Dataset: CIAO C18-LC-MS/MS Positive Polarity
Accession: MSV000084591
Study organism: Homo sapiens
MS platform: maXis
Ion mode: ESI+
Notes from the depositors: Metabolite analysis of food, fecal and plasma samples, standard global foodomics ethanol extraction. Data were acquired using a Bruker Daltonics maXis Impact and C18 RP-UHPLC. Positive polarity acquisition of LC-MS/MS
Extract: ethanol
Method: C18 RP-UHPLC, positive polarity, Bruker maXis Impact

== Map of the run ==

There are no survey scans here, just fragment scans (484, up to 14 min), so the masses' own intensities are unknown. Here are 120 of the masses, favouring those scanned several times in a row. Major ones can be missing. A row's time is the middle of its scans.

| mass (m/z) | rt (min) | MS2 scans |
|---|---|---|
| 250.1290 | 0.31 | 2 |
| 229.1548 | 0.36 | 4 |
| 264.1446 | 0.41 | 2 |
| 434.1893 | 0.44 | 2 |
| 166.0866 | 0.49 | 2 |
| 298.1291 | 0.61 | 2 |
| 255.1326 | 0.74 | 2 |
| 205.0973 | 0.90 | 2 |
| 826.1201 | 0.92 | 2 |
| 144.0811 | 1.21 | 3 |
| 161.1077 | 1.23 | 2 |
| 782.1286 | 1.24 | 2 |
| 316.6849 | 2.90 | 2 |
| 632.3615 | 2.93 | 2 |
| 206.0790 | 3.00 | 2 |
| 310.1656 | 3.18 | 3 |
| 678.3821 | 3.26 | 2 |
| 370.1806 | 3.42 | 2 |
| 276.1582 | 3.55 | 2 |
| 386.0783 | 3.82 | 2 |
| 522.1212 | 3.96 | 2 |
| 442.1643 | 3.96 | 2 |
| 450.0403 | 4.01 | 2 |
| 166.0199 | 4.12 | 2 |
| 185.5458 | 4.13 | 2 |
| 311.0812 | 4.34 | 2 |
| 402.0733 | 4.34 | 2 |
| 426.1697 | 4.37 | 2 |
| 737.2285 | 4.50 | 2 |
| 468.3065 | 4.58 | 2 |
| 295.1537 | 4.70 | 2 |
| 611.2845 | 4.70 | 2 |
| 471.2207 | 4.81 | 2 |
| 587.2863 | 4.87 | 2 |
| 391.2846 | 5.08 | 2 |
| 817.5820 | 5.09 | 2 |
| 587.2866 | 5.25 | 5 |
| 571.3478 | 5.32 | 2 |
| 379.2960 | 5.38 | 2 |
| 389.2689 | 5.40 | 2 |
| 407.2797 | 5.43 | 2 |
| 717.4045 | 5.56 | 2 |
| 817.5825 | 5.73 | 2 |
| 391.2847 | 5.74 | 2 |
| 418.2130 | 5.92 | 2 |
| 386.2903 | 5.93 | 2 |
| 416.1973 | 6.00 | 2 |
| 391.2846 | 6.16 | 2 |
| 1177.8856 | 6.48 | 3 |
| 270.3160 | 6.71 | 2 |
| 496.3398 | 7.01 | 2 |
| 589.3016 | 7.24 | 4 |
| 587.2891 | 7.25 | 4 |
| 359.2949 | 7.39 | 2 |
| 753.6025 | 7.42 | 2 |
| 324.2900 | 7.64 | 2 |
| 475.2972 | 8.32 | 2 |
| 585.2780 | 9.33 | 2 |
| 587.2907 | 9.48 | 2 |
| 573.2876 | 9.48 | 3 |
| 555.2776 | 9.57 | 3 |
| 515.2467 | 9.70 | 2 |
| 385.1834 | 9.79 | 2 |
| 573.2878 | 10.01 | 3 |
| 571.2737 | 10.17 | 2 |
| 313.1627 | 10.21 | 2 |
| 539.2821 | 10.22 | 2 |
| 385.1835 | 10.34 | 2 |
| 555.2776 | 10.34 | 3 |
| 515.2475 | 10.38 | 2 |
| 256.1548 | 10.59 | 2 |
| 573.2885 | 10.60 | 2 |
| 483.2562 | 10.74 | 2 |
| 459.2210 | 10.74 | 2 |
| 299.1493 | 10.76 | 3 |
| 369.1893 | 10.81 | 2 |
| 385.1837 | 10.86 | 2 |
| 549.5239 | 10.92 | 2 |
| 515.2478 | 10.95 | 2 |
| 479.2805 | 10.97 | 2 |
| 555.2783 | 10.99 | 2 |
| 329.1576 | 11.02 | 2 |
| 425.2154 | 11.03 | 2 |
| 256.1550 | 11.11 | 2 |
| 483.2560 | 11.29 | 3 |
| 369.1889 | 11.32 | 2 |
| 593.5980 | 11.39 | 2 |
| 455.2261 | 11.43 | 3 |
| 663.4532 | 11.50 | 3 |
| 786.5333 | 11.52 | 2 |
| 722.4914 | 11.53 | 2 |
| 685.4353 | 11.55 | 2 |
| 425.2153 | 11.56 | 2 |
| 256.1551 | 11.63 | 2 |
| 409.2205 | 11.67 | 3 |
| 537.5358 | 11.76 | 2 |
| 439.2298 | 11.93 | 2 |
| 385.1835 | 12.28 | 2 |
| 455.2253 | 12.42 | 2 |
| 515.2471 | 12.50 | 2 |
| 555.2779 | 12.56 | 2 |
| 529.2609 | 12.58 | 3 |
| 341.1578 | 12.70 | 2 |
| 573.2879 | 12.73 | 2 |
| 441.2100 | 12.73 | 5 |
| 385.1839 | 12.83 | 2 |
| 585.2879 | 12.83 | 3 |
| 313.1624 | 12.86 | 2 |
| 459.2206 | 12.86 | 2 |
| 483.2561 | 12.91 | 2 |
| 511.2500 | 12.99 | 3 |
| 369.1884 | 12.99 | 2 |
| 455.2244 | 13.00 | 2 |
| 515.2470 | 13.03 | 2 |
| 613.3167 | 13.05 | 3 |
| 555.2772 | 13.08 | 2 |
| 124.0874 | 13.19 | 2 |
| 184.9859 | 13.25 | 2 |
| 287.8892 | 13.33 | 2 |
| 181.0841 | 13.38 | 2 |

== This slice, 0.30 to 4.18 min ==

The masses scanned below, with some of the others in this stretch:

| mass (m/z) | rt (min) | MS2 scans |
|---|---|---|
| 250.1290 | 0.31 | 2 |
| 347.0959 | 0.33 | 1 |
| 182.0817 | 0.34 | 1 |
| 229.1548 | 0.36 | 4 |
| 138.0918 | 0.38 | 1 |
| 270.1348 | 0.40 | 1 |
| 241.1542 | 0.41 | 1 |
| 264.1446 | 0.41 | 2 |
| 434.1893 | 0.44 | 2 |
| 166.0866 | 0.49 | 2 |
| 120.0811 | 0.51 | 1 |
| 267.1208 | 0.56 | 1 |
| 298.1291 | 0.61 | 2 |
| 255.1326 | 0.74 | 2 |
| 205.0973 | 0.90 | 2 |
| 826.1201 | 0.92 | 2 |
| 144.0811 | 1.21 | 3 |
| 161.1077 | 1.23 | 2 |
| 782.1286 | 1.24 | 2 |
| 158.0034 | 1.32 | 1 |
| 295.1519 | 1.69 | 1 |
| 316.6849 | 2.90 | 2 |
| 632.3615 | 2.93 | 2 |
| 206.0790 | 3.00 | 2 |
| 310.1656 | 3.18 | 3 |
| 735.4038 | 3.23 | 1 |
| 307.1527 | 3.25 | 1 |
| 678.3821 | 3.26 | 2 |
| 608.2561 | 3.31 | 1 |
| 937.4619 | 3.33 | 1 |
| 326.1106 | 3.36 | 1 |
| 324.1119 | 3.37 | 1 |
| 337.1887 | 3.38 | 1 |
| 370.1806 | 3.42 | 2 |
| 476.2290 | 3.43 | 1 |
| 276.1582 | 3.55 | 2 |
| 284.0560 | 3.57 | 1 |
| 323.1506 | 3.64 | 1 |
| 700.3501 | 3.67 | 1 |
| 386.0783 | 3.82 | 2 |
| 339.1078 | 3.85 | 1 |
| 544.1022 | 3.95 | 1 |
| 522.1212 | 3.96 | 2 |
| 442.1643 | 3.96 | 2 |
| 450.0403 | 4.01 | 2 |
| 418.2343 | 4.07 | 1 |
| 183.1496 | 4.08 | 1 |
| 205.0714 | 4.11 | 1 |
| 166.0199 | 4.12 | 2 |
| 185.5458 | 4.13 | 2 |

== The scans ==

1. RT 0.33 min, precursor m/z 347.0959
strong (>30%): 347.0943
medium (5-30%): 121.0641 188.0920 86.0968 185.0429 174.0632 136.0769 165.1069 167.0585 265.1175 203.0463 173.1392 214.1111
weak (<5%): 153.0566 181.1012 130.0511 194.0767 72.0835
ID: Precursor loses C6H10O5 to 185.0429. Small ions: 86.0968 C5H12N+. Commonly read as 86.0968 (leucine or isoleucine immonium), though other structures fit. Formula: undetermined. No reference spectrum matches.

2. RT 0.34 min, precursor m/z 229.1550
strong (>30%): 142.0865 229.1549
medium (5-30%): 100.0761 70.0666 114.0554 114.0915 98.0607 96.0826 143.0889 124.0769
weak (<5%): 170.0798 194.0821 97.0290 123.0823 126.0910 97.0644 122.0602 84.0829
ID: [M]+ of C11H21N2O3; best candidate, uncertain: Tmap, CC(C(=O)N1CCCC1C(=O)[O-])[N+](C)(C)C.
Chance of each structure:
0.64 Tmap, CC(C(=O)N1CCCC1C(=O)[O-])[N+](C)(C)C as [M]+
0.03 C[N+](C)(C)CCC(=O)N1CCCC1C(=O)O as [M]+ (in silico)
0.33 none of these
Peak formulas, by exact mass:
229.1549 precursor
142.0865 C7H12NO2+
126.0910 C7H12NO+
124.0769 C7H10NO+
114.0915 C6H12NO+
114.0554 C5H8NO2+
100.0761 C5H10NO+
98.0607 C5H8NO+
97.0290 C5H5O2+

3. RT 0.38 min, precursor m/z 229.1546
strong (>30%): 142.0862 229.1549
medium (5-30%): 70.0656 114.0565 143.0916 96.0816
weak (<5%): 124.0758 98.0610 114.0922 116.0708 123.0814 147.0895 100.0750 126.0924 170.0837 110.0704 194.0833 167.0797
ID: [M]+ of C11H21N2O3; best candidate, uncertain: Tmap, CC(C(=O)N1CCCC1C(=O)[O-])[N+](C)(C)C.
Chance of each structure:
0.67 Tmap, CC(C(=O)N1CCCC1C(=O)[O-])[N+](C)(C)C as [M]+
0.03 C[N+](C)(C)CCC(=O)N1CCCC1C(=O)O as [M]+ (in silico)
0.30 none of these
Peak formulas, by exact mass:
229.1549 precursor
142.0862 C7H12NO2+
124.0758 C7H10NO+
116.0708 C5H10NO2+
114.0922 C6H12NO+
98.0610 C5H8NO+
96.0816 C6H10N+
70.0656 C4H8N+

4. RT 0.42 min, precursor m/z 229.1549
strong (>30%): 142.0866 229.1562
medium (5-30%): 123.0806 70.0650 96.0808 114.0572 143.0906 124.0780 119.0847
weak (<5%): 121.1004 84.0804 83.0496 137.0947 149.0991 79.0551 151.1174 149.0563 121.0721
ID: [M]+ of C11H21N2O3; best candidate, uncertain: Tmap, CC(C(=O)N1CCCC1C(=O)[O-])[N+](C)(C)C.
Chance of each structure for C11H20N2O3 [M]+:
0.58 Tmap, CC(C(=O)N1CCCC1C(=O)[O-])[N+](C)(C)C
0.42 none of these
Peak formulas, by exact mass:
229.1562 precursor
142.0866 C7H12NO2+
96.0808 C6H10N+
84.0804 C5H10N+
83.0496 C5H7O+
70.0650 C4H8N+

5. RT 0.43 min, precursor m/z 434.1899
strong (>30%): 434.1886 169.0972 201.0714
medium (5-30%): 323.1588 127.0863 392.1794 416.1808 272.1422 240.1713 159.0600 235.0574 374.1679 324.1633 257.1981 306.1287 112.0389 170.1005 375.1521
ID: Likely formula C17H31N5O4S2 ([M+H]+, ion C17H32N5O4S2+). This scan alone may not settle the call.
Peak formulas, by exact mass:
434.1886 precursor
416.1808 C17H30N5O3S2+
392.1794 C15H30N5O3S2+
375.1521 C15H27N4O3S2+
374.1679 C15H28N5O2S2+
323.1588 C12H27N4O2S2+
306.1287 C15H20N3O2S+
257.1981 C12H25N4O2+
240.1713 C12H22N3O2+
169.0972 C8H13N2O2+
159.0600 C6H11N2OS+
127.0863 C6H11N2O+
112.0389 C5H6NO2+

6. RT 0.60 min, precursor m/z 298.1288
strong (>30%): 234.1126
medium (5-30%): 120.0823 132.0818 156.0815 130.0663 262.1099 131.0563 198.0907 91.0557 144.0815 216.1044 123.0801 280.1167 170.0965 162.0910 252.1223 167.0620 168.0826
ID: Ion formula probably C14H20NO6+. The call may need more than this one scan.
Chance of each structure for C14H19NO6 [M+H]+:
0.14 O=C(O)C(Cc1ccccc1)NCC1(O)OCC(O)C1O
0.06 O=C(O)C(Cc1ccccc1)NCC(=O)C(O)C(O)CO
0.80 none of these
Peak formulas, by exact mass:
234.1126 C13H16NO3+
170.0965 C12H12N+
162.0910 C10H12NO+
156.0815 C11H10N+
144.0815 C10H10N+
132.0818 C9H10N+
130.0663 C9H8N+

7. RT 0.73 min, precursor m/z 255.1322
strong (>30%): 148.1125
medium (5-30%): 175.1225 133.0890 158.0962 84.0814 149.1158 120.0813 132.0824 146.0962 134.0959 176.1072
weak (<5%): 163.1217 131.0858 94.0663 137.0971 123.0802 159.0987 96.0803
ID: Ion formula probably C10H20N2NaO4+. Another ion of the same compound would help confirm this. Much of the strong signal is not assigned to this ion.

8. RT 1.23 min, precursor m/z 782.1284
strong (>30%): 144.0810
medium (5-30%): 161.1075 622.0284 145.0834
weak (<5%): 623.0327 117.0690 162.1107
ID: Small ions: 161.1075 C10H13N2+, 144.0810 C10H10N+. Formula: undetermined. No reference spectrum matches.

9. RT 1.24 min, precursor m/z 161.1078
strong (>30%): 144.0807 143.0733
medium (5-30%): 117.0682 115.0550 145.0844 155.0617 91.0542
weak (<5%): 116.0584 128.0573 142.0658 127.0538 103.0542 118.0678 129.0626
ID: Likely Tryptamine, NCCc1c[nH]c2ccccc12 (C10H12N2, [M+H]+). Class: Indoles and derivatives.
Chance of each structure for C10H12N2 [M+H]+:
0.83 Tryptamine, NCCc1c[nH]c2ccccc12
0.17 none of these
Peak formulas, by exact mass:
144.0807 C10H10N+
143.0733 C10H9N+•
115.0550 C9H7+
91.0542 C7H7+

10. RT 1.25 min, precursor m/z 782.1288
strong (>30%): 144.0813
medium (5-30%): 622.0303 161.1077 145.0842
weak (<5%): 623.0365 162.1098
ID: Small ions: 161.1077 C10H13N2+, 144.0813 C10H10N+. Formula: undetermined. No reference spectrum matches.

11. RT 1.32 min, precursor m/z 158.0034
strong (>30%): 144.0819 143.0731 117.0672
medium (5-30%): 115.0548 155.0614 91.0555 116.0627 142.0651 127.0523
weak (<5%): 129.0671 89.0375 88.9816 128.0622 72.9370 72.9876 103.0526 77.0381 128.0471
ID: Formula: undetermined. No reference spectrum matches.

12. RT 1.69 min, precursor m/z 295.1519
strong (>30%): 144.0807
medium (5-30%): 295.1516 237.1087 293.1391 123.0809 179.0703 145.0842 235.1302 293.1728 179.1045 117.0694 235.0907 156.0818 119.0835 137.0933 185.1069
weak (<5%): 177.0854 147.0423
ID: Small ions: 156.0818 C11H10N+, 144.0807 C10H10N+. Formula: undetermined. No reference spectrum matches.

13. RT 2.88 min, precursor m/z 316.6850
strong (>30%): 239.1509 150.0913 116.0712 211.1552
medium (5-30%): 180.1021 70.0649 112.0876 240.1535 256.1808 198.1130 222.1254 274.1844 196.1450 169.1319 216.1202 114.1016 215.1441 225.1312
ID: Small ions: 116.0712 C5H10NO2+, 112.0876 C5H10N3+, 70.0649 C4H8N+. Commonly read as 70.0649 (proline immonium), though other structures fit. Formula: undetermined. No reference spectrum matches.

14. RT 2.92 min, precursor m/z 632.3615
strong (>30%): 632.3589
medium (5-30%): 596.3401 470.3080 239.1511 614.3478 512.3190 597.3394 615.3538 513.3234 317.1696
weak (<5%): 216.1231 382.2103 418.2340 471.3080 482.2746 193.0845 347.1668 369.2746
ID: Precursor loses 2 H2O to 596.3401, C6H10O5 to 470.3080. Formula: undetermined. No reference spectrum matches.

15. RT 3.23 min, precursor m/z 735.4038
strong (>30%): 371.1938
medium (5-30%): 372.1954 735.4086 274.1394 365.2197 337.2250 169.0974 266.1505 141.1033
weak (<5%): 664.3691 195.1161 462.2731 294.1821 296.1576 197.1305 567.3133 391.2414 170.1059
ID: Likely formula C34H54N8O10 ([M+H]+, ion C34H55N8O10+). This scan alone may not settle the call.
Chance of each structure for C34H54N8O10 [M+H]+:
0.10 CC(N)C(=O)N1CCCC1C(=O)N1CCCC1C(=O)NC(C(=O)N1CCCC1C(=O)N1CCCC1C(=O)NC(C)C(=O)NC(CO)C(=O)O)C(C)C (in silico)
0.90 none of these
Peak formulas, by exact mass:
735.4086 precursor
664.3691 C31H50N7O9+
462.2731 C23H36N5O5+
337.2250 C17H29N4O3+
296.1576 C9H22N5O6+
294.1821 C15H24N3O3+
266.1505 C13H20N3O3+
169.0974 C8H13N2O2+
141.1033 C7H13N2O+

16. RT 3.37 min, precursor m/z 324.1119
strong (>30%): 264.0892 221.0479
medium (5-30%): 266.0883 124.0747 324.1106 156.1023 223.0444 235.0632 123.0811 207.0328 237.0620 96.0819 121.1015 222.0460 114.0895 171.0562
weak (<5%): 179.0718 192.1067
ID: Small ions: 156.1023 C8H14NO2+, 121.1015 C9H13+. Formula: undetermined. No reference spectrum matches.

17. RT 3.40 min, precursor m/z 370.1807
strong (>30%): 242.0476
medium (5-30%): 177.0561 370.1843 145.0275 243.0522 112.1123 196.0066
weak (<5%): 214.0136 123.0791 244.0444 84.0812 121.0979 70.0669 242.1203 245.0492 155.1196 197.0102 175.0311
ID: [M+H]+ of C17H27N3O4S; best candidate, uncertain: Amisulpride, CCN1CCCC1CNC(=O)c1cc(S(=O)(=O)CC)c(N)cc1OC.

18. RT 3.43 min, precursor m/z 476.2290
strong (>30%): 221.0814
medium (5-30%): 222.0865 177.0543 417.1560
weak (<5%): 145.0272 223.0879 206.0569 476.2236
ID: Ion formula probably C25H34NO8+.
Peak formulas, by exact mass:
476.2236 precursor
417.1560 C22H25O8+
221.0814 C12H13O4+
177.0543 C10H9O3+

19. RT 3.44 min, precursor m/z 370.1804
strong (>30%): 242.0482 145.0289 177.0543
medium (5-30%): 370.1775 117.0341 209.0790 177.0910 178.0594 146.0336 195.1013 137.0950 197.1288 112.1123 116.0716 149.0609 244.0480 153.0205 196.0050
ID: Ion formula probably C17H28N3O4S+.
Peak formulas, by exact mass:
370.1775 precursor
242.0482 C10H12NO4S+
197.1288 C10H17N2O2+
177.0910 C11H13O2+
177.0543 C10H9O3+
149.0609 C9H9O2+
145.0289 C9H5O2+
117.0341 C8H5O+
116.0716 C5H10NO2+
112.1123 C7H14N+

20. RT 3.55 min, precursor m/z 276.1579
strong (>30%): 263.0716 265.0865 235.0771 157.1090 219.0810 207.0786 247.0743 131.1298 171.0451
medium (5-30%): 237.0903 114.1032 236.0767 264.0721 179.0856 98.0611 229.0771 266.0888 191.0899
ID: Small ions: 157.1090 C6H13N4O+, 131.1298 C5H15N4+, 114.1032 C5H12N3+. Formula: undetermined. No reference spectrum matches.

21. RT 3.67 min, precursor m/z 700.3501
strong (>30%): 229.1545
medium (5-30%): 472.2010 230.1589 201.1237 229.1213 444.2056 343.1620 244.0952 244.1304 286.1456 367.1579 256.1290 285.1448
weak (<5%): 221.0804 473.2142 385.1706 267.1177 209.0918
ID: Ion formula probably C30H50N7O12+.
Peak formulas, by exact mass:
473.2142 C21H33N2O10+
472.2010 C14H30N7O11+
444.2056 C13H30N7O10+
367.1579 C11H23N6O8+
286.1456 C17H20NO3+
285.1448 C13H21N2O5+
256.1290 C11H18N3O4+
244.0952 C10H10N7O+
229.1545 C11H21N2O3+
229.1213 C13H15N3O+•
201.1237 C9H17N2O3+

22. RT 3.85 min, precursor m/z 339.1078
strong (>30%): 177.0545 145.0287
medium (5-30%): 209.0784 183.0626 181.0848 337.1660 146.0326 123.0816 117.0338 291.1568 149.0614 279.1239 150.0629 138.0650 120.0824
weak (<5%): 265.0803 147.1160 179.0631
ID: Ion formula probably C16H19O8+. The call may need more than this one scan.
Peak formulas, by exact mass:
177.0545 C10H9O3+
145.0287 C9H5O2+
117.0338 C8H5O+

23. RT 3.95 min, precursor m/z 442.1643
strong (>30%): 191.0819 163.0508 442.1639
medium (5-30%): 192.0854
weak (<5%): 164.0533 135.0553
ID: Tentatively O=c1[nH]c2cc(O)ccc2n1CCCN1CCC(n2c(=O)[nH]c3cc(Cl)ccc32)CC1 or a related isomer (C22H24ClN5O3, [M+H]+). Class: Benzimidazoles.
Chance of each structure for C22H24ClN5O3 [M+H]+:
0.39 O=c1[nH]c2cc(O)ccc2n1CCCN1CCC(n2c(=O)[nH]c3cc(Cl)ccc32)CC1
0.21 O=c1[nH]c2ccc(O)cc2n1CCCN1CCC(n2c(=O)[nH]c3cc(Cl)ccc32)CC1
0.10 O=c1[nH]c2cccc(O)c2n1CCCN1CCC(n2c(=O)[nH]c3cc(Cl)ccc32)CC1
0.30 none of these
Peak formulas, by exact mass:
442.1639 precursor
191.0819 C10H11N2O2+
163.0508 C8H7N2O2+

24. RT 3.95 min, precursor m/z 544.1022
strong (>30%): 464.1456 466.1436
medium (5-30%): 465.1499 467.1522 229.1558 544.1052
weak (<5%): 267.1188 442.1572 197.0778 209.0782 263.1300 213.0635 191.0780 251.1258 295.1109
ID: Likely formula C22H24ClN5O6S ([M+Na]+, ion C22H24ClN5NaO6S+). Another ion of the same compound would help confirm this.
Peak formulas, by exact mass:
544.1052 precursor
464.1456 C22H24ClN5NaO3+

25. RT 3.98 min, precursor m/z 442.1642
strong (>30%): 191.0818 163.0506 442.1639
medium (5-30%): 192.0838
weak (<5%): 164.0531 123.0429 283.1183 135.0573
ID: Tentatively O=c1[nH]c2cc(O)ccc2n1CCCN1CCC(n2c(=O)[nH]c3cc(Cl)ccc32)CC1 or a related isomer (C22H24ClN5O3, [M+H]+). Class: Benzimidazoles.
Chance of each structure for C22H24ClN5O3 [M+H]+:
0.39 O=c1[nH]c2cc(O)ccc2n1CCCN1CCC(n2c(=O)[nH]c3cc(Cl)ccc32)CC1
0.21 O=c1[nH]c2ccc(O)cc2n1CCCN1CCC(n2c(=O)[nH]c3cc(Cl)ccc32)CC1
0.10 O=c1[nH]c2cccc(O)c2n1CCCN1CCC(n2c(=O)[nH]c3cc(Cl)ccc32)CC1
0.30 none of these
Peak formulas, by exact mass:
442.1639 precursor
191.0818 C10H11N2O2+
163.0506 C8H7N2O2+

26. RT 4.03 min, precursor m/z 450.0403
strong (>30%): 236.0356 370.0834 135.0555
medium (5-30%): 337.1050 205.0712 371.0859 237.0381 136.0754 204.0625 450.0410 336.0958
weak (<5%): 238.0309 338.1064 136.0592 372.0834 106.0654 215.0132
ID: Tentatively Cc1c(OCC(F)(F)F)ccnc1CSc1nc2ccc(OS(=O)(=O)O)cc2[nH]1 or a related isomer (C16H14F3N3O5S2, [M+H]+). Class: Benzimidazoles.
Chance of each structure for C16H14F3N3O5S2 [M+H]+:
0.39 Cc1c(OCC(F)(F)F)ccnc1CSc1nc2ccc(OS(=O)(=O)O)cc2[nH]1
0.29 Cc1c(OCC(F)(F)F)ccnc1CSc1nc2c(OS(=O)(=O)O)cccc2[nH]1
0.32 none of these
Peak formulas, by exact mass:
450.0410 precursor
370.0834 C16H15F3N3O2S+
337.1050 C16H14F3N3O2+•
336.0958 C16H13F3N3O2+
136.0754 C8H10NO+
135.0555 C7H7N2O+

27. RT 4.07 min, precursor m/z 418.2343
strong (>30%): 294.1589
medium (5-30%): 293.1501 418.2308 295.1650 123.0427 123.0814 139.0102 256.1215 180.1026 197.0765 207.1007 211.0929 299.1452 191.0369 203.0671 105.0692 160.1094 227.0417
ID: Ion formula probably C22H32N3O5+. Another ion of the same compound would help confirm this.
Peak formulas, by exact mass:
418.2308 precursor
294.1589 C15H22N2O4+•
293.1501 C15H21N2O4+
203.0671 C7H11N2O5+
180.1026 C10H14NO2+
105.0692 C8H9+

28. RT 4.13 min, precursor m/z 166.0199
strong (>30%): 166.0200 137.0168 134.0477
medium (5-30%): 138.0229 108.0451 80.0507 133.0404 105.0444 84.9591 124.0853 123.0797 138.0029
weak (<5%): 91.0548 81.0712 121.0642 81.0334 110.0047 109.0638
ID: Small ions: 105.0444 C6H5N2+, 91.0548 C7H7+. Formula: undetermined. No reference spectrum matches.

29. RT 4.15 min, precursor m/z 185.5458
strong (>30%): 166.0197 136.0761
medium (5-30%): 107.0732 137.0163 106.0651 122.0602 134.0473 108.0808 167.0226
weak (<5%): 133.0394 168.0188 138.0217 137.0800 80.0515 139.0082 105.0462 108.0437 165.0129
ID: Formula: undetermined. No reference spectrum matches.

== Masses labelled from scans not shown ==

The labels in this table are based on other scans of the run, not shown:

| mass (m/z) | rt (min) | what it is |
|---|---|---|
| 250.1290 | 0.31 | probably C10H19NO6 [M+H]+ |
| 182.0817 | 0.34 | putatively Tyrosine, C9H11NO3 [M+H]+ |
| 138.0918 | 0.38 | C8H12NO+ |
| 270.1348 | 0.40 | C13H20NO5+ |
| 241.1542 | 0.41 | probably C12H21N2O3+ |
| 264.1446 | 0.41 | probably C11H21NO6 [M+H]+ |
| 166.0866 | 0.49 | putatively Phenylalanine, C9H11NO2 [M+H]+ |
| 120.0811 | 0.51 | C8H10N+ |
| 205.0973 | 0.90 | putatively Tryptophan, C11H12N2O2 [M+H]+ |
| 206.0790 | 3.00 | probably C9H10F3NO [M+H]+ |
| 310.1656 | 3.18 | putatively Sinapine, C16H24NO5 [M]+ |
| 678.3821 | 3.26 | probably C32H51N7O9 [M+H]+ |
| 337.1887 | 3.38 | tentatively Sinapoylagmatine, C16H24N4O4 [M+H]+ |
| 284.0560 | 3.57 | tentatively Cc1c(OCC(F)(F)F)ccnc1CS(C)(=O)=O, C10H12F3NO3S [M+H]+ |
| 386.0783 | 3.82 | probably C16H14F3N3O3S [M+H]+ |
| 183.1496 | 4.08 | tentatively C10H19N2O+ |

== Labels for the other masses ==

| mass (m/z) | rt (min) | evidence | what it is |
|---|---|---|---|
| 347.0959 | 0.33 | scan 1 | not assigned |
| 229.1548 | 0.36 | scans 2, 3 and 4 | tentatively Tmap, C11H21N2O3 [M]+ |
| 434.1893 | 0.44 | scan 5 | probably C17H31N5O4S2 [M+H]+ |
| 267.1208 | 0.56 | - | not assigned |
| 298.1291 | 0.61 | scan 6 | tentatively C14H20NO6+ |
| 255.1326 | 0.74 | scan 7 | tentatively C10H20N2NaO4+ (the spectrum may be mixed) |
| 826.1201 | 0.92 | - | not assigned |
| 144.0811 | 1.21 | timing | probably [M+H-NH3]+ of the molecule that gives 161.1077 (likely Tryptamine) |
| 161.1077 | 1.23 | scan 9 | likely Tryptamine, C10H12N2 [M+H]+ |
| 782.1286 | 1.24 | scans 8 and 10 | not assigned |
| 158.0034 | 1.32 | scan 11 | not assigned |
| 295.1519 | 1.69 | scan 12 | not assigned |
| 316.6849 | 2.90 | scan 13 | not assigned |
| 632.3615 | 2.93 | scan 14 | not assigned |
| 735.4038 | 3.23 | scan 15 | probably C34H54N8O10 [M+H]+ |
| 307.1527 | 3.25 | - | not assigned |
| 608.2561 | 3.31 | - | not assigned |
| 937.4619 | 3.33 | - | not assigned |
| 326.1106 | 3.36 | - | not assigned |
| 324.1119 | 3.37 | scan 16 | not assigned |
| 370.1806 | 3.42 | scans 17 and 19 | tentatively Amisulpride, C17H27N3O4S [M+H]+ |
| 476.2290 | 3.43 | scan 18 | tentatively C25H34NO8+ |
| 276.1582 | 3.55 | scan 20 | not assigned |
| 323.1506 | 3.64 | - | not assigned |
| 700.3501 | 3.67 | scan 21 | tentatively C30H50N7O12+ |
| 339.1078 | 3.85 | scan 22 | tentatively C16H19O8+ |
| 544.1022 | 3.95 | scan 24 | probably C22H24ClN5O6S [M+Na]+ |
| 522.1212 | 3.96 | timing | probably [M+H]+ of the molecule that gives 544.1022 (C22H24ClN5O6S) |
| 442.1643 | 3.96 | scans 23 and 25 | tentatively O=c1[nH]c2cc(O)ccc2n1CCCN1CCC(n2c(=O)[nH]c3cc(Cl)ccc32)CC1 or an isomer, C22H24ClN5O3 [M+H]+ |
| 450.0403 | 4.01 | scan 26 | tentatively Cc1c(OCC(F)(F)F)ccnc1CSc1nc2ccc(OS(=O)(=O)O)cc2[nH]1 or an isomer, C16H14F3N3O5S2 [M+H]+ |
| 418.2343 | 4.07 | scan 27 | tentatively C22H32N3O5+ |
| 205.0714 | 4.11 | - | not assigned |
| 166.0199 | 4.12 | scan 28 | not assigned |
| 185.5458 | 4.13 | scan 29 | not assigned |

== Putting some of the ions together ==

- At 1.23 min, 2 masses probably come from one molecule, likely Tryptamine (C10H12N2): 161.1077 [M+H]+ and 144.0811 [M+H-NH3]+.
- At 3.95 min, 2 masses probably come from one molecule, C22H24ClN5O6S: 544.1022 [M+Na]+ and 522.1212 [M+H]+.